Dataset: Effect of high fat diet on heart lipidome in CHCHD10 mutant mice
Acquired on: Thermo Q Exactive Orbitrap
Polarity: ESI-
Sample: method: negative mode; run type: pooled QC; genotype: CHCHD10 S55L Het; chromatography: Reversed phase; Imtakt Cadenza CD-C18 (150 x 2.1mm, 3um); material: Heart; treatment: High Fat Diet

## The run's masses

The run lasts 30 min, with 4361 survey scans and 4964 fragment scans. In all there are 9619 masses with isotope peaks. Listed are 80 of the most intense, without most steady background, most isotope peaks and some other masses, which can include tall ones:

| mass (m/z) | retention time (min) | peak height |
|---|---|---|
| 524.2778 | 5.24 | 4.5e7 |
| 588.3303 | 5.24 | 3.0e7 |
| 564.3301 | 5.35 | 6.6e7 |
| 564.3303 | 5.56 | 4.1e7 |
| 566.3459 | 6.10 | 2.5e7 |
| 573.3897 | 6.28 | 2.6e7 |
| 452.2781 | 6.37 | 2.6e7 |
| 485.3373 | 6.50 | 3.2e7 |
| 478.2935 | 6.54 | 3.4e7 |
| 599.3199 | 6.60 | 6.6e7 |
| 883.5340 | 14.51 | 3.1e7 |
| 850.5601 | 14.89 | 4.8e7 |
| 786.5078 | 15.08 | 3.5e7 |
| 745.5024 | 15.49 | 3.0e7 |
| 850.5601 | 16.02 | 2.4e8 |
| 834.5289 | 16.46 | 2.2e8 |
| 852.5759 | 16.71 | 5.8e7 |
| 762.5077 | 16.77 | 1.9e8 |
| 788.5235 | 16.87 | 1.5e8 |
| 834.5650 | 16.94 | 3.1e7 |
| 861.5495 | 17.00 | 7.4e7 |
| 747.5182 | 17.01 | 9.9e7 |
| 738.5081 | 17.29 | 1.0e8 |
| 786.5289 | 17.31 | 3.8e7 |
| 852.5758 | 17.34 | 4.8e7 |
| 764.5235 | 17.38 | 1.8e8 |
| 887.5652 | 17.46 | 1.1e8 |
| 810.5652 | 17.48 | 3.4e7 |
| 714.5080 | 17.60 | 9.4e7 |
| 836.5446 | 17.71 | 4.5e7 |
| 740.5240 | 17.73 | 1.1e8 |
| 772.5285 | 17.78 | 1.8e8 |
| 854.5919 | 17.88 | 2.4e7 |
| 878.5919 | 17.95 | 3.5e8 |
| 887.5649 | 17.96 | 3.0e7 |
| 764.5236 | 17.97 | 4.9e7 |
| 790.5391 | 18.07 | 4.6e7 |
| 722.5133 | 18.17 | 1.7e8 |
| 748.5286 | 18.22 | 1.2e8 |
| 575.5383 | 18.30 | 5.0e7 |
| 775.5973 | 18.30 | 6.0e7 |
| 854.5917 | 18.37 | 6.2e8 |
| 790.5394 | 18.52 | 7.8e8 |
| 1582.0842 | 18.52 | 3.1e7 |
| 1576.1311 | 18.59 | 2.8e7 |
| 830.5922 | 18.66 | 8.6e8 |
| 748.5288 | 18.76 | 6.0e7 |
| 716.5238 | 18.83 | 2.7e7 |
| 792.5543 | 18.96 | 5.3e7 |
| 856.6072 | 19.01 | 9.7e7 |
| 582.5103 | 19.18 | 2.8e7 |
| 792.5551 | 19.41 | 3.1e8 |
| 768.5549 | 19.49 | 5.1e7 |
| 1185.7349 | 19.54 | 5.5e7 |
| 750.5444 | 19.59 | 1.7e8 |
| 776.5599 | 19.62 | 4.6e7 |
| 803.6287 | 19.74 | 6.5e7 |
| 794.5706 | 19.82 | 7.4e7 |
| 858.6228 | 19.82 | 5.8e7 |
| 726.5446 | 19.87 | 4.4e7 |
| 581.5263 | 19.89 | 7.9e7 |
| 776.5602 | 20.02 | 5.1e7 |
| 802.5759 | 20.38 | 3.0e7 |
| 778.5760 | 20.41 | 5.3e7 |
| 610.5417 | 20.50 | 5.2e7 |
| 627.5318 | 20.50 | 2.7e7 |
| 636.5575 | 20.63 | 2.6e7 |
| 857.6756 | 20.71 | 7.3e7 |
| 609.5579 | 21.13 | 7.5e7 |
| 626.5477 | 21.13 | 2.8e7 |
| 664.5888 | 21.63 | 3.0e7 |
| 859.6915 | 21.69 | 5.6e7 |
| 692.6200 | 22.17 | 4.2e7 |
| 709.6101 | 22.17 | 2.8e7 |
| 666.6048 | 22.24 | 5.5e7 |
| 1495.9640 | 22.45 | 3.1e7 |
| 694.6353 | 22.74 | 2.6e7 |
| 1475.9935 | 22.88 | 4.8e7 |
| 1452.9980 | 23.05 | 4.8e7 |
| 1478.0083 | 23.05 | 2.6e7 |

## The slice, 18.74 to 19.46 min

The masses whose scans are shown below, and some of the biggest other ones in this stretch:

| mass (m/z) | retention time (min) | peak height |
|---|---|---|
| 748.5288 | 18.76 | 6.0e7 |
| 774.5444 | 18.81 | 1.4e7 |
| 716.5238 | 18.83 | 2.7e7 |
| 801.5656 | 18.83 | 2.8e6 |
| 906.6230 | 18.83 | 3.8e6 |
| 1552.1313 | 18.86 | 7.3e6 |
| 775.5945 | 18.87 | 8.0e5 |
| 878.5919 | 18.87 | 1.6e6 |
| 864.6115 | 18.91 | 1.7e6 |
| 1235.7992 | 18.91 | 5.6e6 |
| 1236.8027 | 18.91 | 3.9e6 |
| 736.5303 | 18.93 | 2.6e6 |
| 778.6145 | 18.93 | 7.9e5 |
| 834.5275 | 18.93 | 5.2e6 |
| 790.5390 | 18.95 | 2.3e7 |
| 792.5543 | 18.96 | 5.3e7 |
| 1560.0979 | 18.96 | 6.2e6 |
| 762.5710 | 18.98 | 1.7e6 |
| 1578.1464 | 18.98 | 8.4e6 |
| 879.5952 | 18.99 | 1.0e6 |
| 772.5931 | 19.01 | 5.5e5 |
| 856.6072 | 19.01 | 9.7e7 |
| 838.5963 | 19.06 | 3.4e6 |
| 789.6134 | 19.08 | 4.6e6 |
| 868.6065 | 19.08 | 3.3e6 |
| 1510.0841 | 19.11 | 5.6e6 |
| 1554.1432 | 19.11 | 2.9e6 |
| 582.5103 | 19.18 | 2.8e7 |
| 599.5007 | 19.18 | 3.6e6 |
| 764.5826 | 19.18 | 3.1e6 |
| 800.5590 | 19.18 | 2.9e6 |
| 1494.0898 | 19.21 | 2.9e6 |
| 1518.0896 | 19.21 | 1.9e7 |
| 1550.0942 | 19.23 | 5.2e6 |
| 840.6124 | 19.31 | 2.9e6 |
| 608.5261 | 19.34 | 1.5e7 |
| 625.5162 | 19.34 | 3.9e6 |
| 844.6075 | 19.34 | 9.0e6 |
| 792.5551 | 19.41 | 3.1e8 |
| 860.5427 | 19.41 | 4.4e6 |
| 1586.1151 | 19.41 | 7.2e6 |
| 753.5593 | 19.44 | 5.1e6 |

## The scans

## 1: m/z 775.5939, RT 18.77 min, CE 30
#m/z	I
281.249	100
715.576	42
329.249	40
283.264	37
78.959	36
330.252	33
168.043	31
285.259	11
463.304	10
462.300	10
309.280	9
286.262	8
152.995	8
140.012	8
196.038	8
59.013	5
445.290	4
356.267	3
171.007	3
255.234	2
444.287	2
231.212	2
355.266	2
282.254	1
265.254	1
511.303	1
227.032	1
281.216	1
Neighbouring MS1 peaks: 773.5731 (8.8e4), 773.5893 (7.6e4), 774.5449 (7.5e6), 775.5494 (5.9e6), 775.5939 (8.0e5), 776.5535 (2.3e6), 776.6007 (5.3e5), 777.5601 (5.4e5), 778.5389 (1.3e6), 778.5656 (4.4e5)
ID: Likely the lipid SM 36:1;O2 (C41H83N2O6P, [M+HCOO]-). The spectrum may be mixed.
Peaks: m/z 715.576 C40H80N2O6P-; m/z 462.300 C23H45NO6P-; m/z 329.249 C22H33O2-; m/z 309.280 C20H37O2-; m/z 285.259 C21H33-; m/z 283.264 C18H35O2-; m/z 281.249 C18H33O2-; m/z 196.038 C5H11NO5P-; m/z 168.043 C4H11NO4P-; m/z 152.995 C3H6O5P-; m/z 140.012 C2H7NO4P-; m/z 78.959 O3P-; m/z 59.013 C2H3O2-

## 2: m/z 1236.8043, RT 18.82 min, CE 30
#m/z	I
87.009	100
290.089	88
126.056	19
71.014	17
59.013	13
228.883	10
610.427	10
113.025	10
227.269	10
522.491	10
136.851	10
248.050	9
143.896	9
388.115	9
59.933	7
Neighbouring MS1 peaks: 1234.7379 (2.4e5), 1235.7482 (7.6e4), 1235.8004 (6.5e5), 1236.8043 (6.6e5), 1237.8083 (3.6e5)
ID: [M-H]- of C63H116N2O21; a weak lead is GM3 d20:1/20:0, CCCCCCCCCCCCCCCC=CC(O)C(COC1OC(CO)C(OC2OC(CO)C(O)C(OC3(C(=O)O)CC(O)C(NC(C)=O)C(C(O)C(O)CO)O3)C2O)C(O)C1O)NC(=O)CCCCCCCCCCCCCCCCCCC or something close to it. Likely class: Sphingolipids. The selected precursor is its M+1 isotope peak.

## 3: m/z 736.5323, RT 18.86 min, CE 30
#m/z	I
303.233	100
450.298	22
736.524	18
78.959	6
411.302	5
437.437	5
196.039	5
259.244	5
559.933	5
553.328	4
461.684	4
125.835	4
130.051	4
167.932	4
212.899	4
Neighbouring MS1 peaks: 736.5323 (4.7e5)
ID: Best ion formula, uncertain: C42H75NO7P-.
Peaks: m/z 736.524 C42H75NO7P- (precursor); m/z 450.298 C22H45NO6P-; m/z 437.437 C29H57O2-; m/z 303.233 C20H31O2-; m/z 259.244 C19H31-; m/z 196.039 C5H11NO5P-; m/z 78.959 O3P-

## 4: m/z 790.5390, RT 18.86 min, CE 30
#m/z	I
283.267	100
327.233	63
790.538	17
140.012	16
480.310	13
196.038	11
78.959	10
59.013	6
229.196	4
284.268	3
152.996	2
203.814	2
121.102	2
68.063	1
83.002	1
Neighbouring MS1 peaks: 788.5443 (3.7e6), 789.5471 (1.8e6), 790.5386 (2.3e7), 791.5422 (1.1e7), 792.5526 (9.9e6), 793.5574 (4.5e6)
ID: Composition C45H77NO8P-; not identified further.
Peaks: m/z 790.538 C45H77NO8P- (precursor); m/z 480.310 C23H47NO7P-; m/z 327.233 C22H31O2-; m/z 196.038 C5H11NO5P-; m/z 140.012 C2H7NO4P-; m/z 78.959 O3P-; m/z 59.013 C2H3O2-

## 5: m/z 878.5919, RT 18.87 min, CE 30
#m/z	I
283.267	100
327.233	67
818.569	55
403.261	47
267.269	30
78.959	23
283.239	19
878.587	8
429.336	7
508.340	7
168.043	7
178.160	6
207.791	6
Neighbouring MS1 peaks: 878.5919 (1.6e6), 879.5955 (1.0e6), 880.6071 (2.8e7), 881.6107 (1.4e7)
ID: Composition C49H85NO10P-; not identified further. Likely class: Glycerophospholipids.
Peaks: m/z 878.587 C49H85NO10P- (precursor); m/z 818.569 C47H81NO8P-; m/z 508.340 C25H51NO7P-; m/z 403.261 C21H40O5P-; m/z 327.233 C22H31O2-; m/z 267.269 C18H35O-; m/z 178.160 C12H20N-; m/z 168.043 C4H11NO4P-; m/z 78.959 O3P-

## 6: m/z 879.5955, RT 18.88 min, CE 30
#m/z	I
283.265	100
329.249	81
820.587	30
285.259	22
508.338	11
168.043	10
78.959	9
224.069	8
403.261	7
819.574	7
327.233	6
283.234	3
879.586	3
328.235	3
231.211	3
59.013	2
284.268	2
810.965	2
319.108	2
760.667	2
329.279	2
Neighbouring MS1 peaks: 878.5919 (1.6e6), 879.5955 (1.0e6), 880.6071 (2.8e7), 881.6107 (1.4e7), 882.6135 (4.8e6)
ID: Likely the lipid PC 40:6 (C48H84NO8P, [M+HCOO]-). The selected precursor is its M+1 isotope peak.

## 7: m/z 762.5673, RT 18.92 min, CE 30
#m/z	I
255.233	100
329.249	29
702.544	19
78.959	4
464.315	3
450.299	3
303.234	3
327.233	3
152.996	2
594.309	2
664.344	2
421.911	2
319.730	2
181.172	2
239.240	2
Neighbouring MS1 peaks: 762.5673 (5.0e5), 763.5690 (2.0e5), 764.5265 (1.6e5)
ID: Likely formula C40H80NO7P ([M+HCOO]-, ion C41H81NO9P-). Likely class: Glycerophospholipids.
Peaks: m/z 702.544 C39H77NO7P-; m/z 329.249 C22H33O2-; m/z 255.233 C16H31O2-; m/z 78.959 O3P-

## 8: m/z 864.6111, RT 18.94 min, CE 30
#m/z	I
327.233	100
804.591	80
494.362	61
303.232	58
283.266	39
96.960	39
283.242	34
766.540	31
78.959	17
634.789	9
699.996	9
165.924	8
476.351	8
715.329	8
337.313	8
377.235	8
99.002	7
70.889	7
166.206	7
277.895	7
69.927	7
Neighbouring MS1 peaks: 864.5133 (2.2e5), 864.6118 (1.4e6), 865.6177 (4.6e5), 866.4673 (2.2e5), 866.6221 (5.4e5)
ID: A weak lead: PC O-40:6, C48H86NO7P, [M+HCOO]-.
Peaks: m/z 804.591 C47H83NO7P-; m/z 766.540 C43H77NO8P-; m/z 494.362 C25H53NO6P-; m/z 476.351 C25H51NO5P-; m/z 327.233 C22H31O2-; m/z 78.959 O3P-

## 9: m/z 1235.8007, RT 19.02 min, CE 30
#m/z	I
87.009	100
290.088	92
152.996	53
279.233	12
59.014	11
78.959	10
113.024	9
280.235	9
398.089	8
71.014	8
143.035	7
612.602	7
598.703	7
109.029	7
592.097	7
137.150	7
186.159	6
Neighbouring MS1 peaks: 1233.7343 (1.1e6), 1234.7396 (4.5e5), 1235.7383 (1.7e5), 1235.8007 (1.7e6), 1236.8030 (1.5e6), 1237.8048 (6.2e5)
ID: Best ion formula, uncertain: C63H115N2O21-.
Peaks: m/z 398.089 C20H16NO8-; m/z 290.088 C11H16NO8-; m/z 279.233 C18H31O2-; m/z 143.035 C6H7O4-; m/z 113.024 C5H5O3-; m/z 109.029 C6H5O2-; m/z 87.009 C3H3O3-; m/z 71.014 C3H3O2-; m/z 59.014 C2H3O2-

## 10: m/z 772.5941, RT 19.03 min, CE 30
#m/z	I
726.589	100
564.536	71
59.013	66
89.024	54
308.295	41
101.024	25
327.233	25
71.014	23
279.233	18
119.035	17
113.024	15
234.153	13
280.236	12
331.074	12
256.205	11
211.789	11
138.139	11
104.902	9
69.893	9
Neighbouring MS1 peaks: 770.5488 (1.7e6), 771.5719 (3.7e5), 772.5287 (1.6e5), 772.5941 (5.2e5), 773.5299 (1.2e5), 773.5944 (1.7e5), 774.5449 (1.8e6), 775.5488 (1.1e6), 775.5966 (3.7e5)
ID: Best ion formula, uncertain: C43H82NO10-.
Peaks: m/z 726.589 C42H80NO8-; m/z 564.536 C36H70NO3-; m/z 327.233 C22H31O2-; m/z 308.295 C20H38NO-; m/z 279.233 C18H31O2-; m/z 119.035 C4H7O4-; m/z 113.024 C5H5O3-; m/z 101.024 C4H5O3-; m/z 89.024 C3H5O3-; m/z 71.014 C3H3O2-; m/z 59.013 C2H3O2-

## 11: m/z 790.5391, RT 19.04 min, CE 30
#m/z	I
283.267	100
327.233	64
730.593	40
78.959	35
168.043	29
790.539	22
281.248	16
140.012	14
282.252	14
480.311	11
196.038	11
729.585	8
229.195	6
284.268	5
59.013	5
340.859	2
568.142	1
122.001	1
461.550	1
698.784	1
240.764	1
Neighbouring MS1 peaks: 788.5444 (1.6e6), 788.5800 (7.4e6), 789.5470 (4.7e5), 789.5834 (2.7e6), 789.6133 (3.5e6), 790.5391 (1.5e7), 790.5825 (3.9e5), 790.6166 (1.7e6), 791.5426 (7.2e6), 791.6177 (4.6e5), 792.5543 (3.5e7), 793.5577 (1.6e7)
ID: Composition C45H77NO8P-; not identified further. Likely class: Glycerophospholipids.
Peaks: m/z 790.539 C45H77NO8P- (precursor); m/z 327.233 C22H31O2-; m/z 281.248 C18H33O2-; m/z 229.195 C17H25-; m/z 196.038 C5H11NO5P-; m/z 168.043 C4H11NO4P-; m/z 140.012 C2H7NO4P-; m/z 78.959 O3P-; m/z 59.013 C2H3O2-

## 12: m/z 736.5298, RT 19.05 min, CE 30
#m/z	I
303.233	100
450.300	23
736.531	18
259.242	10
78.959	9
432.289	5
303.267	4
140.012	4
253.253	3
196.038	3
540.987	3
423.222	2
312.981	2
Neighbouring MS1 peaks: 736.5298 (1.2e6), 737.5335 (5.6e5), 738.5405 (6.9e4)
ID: Best ion formula, uncertain: C42H75NO7P-.
Peaks: m/z 736.531 C42H75NO7P- (precursor); m/z 450.300 C22H45NO6P-; m/z 432.289 C22H43NO5P-; m/z 303.233 C20H31O2-; m/z 259.242 C19H31-; m/z 78.959 O3P-

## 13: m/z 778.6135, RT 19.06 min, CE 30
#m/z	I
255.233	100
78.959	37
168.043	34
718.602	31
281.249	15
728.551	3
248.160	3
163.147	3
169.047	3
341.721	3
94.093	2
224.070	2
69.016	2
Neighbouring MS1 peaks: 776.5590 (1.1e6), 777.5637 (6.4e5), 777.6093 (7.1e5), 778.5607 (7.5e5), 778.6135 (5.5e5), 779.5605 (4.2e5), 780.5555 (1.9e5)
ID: Likely the lipid SM 36:0;O2 (C41H85N2O6P, [M+HCOO]-). The selected precursor is its M+1 isotope peak. The spectrum may be mixed.

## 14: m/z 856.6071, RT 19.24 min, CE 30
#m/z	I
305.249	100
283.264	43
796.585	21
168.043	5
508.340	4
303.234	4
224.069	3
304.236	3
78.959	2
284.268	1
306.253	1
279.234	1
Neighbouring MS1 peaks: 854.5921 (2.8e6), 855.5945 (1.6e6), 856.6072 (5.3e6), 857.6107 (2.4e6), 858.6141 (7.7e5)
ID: Fragments are those of a phosphatidylcholine. Mass fits PC 18:0_20:3, C46H86NO8P, as [M+HCOO]-.
Peaks: m/z 796.585 C45H83NO8P-; m/z 305.249 C20H33O2-; m/z 283.264 C18H35O2-; m/z 168.043 C4H11NO4P-

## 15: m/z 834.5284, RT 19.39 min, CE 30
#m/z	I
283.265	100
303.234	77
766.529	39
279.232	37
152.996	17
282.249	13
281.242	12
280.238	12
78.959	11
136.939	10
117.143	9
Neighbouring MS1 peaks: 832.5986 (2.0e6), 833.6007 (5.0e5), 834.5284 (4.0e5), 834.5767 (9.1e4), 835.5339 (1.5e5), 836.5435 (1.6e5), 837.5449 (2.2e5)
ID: Composition C46H77NO10P-; not identified further.

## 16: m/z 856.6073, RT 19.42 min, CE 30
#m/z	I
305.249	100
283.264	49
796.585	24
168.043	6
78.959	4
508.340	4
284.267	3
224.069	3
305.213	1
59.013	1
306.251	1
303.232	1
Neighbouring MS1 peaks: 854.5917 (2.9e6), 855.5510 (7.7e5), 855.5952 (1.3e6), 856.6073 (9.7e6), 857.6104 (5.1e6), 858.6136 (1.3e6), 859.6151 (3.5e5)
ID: Level 3: PC 18:0_20:3 | C46H86NO8P | [M+HCOO]-.
Peaks: m/z 796.585 C45H83NO8P-; m/z 305.249 C20H33O2-; m/z 283.264 C18H35O2-; m/z 168.043 C4H11NO4P-; m/z 78.959 O3P-

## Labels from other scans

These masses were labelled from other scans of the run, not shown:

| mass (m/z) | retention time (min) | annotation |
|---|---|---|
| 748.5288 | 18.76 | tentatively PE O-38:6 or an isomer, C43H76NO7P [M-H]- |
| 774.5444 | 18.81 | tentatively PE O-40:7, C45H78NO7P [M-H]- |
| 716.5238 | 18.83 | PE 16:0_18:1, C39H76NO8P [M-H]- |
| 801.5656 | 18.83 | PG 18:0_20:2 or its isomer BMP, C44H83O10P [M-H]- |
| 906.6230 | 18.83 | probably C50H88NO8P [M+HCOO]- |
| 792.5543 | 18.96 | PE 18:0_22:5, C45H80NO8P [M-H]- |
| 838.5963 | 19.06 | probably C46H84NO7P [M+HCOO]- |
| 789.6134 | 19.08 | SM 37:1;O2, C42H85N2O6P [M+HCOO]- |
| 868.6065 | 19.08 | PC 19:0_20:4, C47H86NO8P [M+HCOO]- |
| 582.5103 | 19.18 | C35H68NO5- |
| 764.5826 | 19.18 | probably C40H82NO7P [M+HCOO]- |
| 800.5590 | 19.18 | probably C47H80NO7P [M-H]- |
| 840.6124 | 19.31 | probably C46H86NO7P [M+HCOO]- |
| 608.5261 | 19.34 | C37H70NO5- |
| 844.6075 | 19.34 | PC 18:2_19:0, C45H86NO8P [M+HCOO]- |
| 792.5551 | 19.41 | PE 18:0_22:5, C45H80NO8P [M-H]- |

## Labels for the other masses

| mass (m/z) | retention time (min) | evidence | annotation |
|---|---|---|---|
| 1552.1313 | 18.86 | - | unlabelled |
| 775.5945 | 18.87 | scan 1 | likely SM 36:1;O2, C41H83N2O6P [M+HCOO]- (the spectrum may be mixed) |
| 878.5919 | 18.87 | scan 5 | C49H85NO10P- |
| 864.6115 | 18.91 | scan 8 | tentatively PC O-40:6, C48H86NO7P [M+HCOO]- |
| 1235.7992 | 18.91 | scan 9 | tentatively C63H115N2O21- |
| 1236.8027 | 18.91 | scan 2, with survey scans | probably an isotope peak of 1235.7992 |
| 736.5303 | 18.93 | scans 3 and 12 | tentatively C42H75NO7P- |
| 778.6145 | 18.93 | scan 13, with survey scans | probably an isotope peak of 777.6102 |
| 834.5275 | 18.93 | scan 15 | probably C46H77NO10P- |
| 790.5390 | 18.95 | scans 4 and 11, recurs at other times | C45H77NO8P- (perhaps background, or a peak's tail) |
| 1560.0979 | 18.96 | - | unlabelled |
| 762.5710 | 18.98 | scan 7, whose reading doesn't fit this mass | unlabelled |
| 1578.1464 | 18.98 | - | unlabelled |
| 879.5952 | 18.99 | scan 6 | perhaps an isotope peak of C49H85NO10P- |
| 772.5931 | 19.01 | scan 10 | tentatively C43H82NO10- |
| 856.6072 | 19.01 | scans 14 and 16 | PC 18:0_20:3, C46H86NO8P [M+HCOO]- |
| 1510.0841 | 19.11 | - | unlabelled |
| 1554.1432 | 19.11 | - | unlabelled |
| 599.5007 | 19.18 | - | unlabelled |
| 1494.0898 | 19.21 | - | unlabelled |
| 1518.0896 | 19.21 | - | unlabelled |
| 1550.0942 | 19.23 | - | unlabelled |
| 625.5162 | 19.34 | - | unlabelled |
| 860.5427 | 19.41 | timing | probably [M-H+HCOONa]- of the molecule that gives 792.5551 (PE 18:0_22:5) |
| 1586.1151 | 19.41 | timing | probably [2M-H]- of the molecule that gives 792.5551 (PE 18:0_22:5) |
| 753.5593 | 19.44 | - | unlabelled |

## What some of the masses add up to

- At 19.41 min, 3 masses probably come from one molecule, PE 18:0_22:5 (C45H80NO8P): 792.5551 [M-H]-, 860.5427 [M-H+HCOONa]- and 1586.1151 [2M-H]-.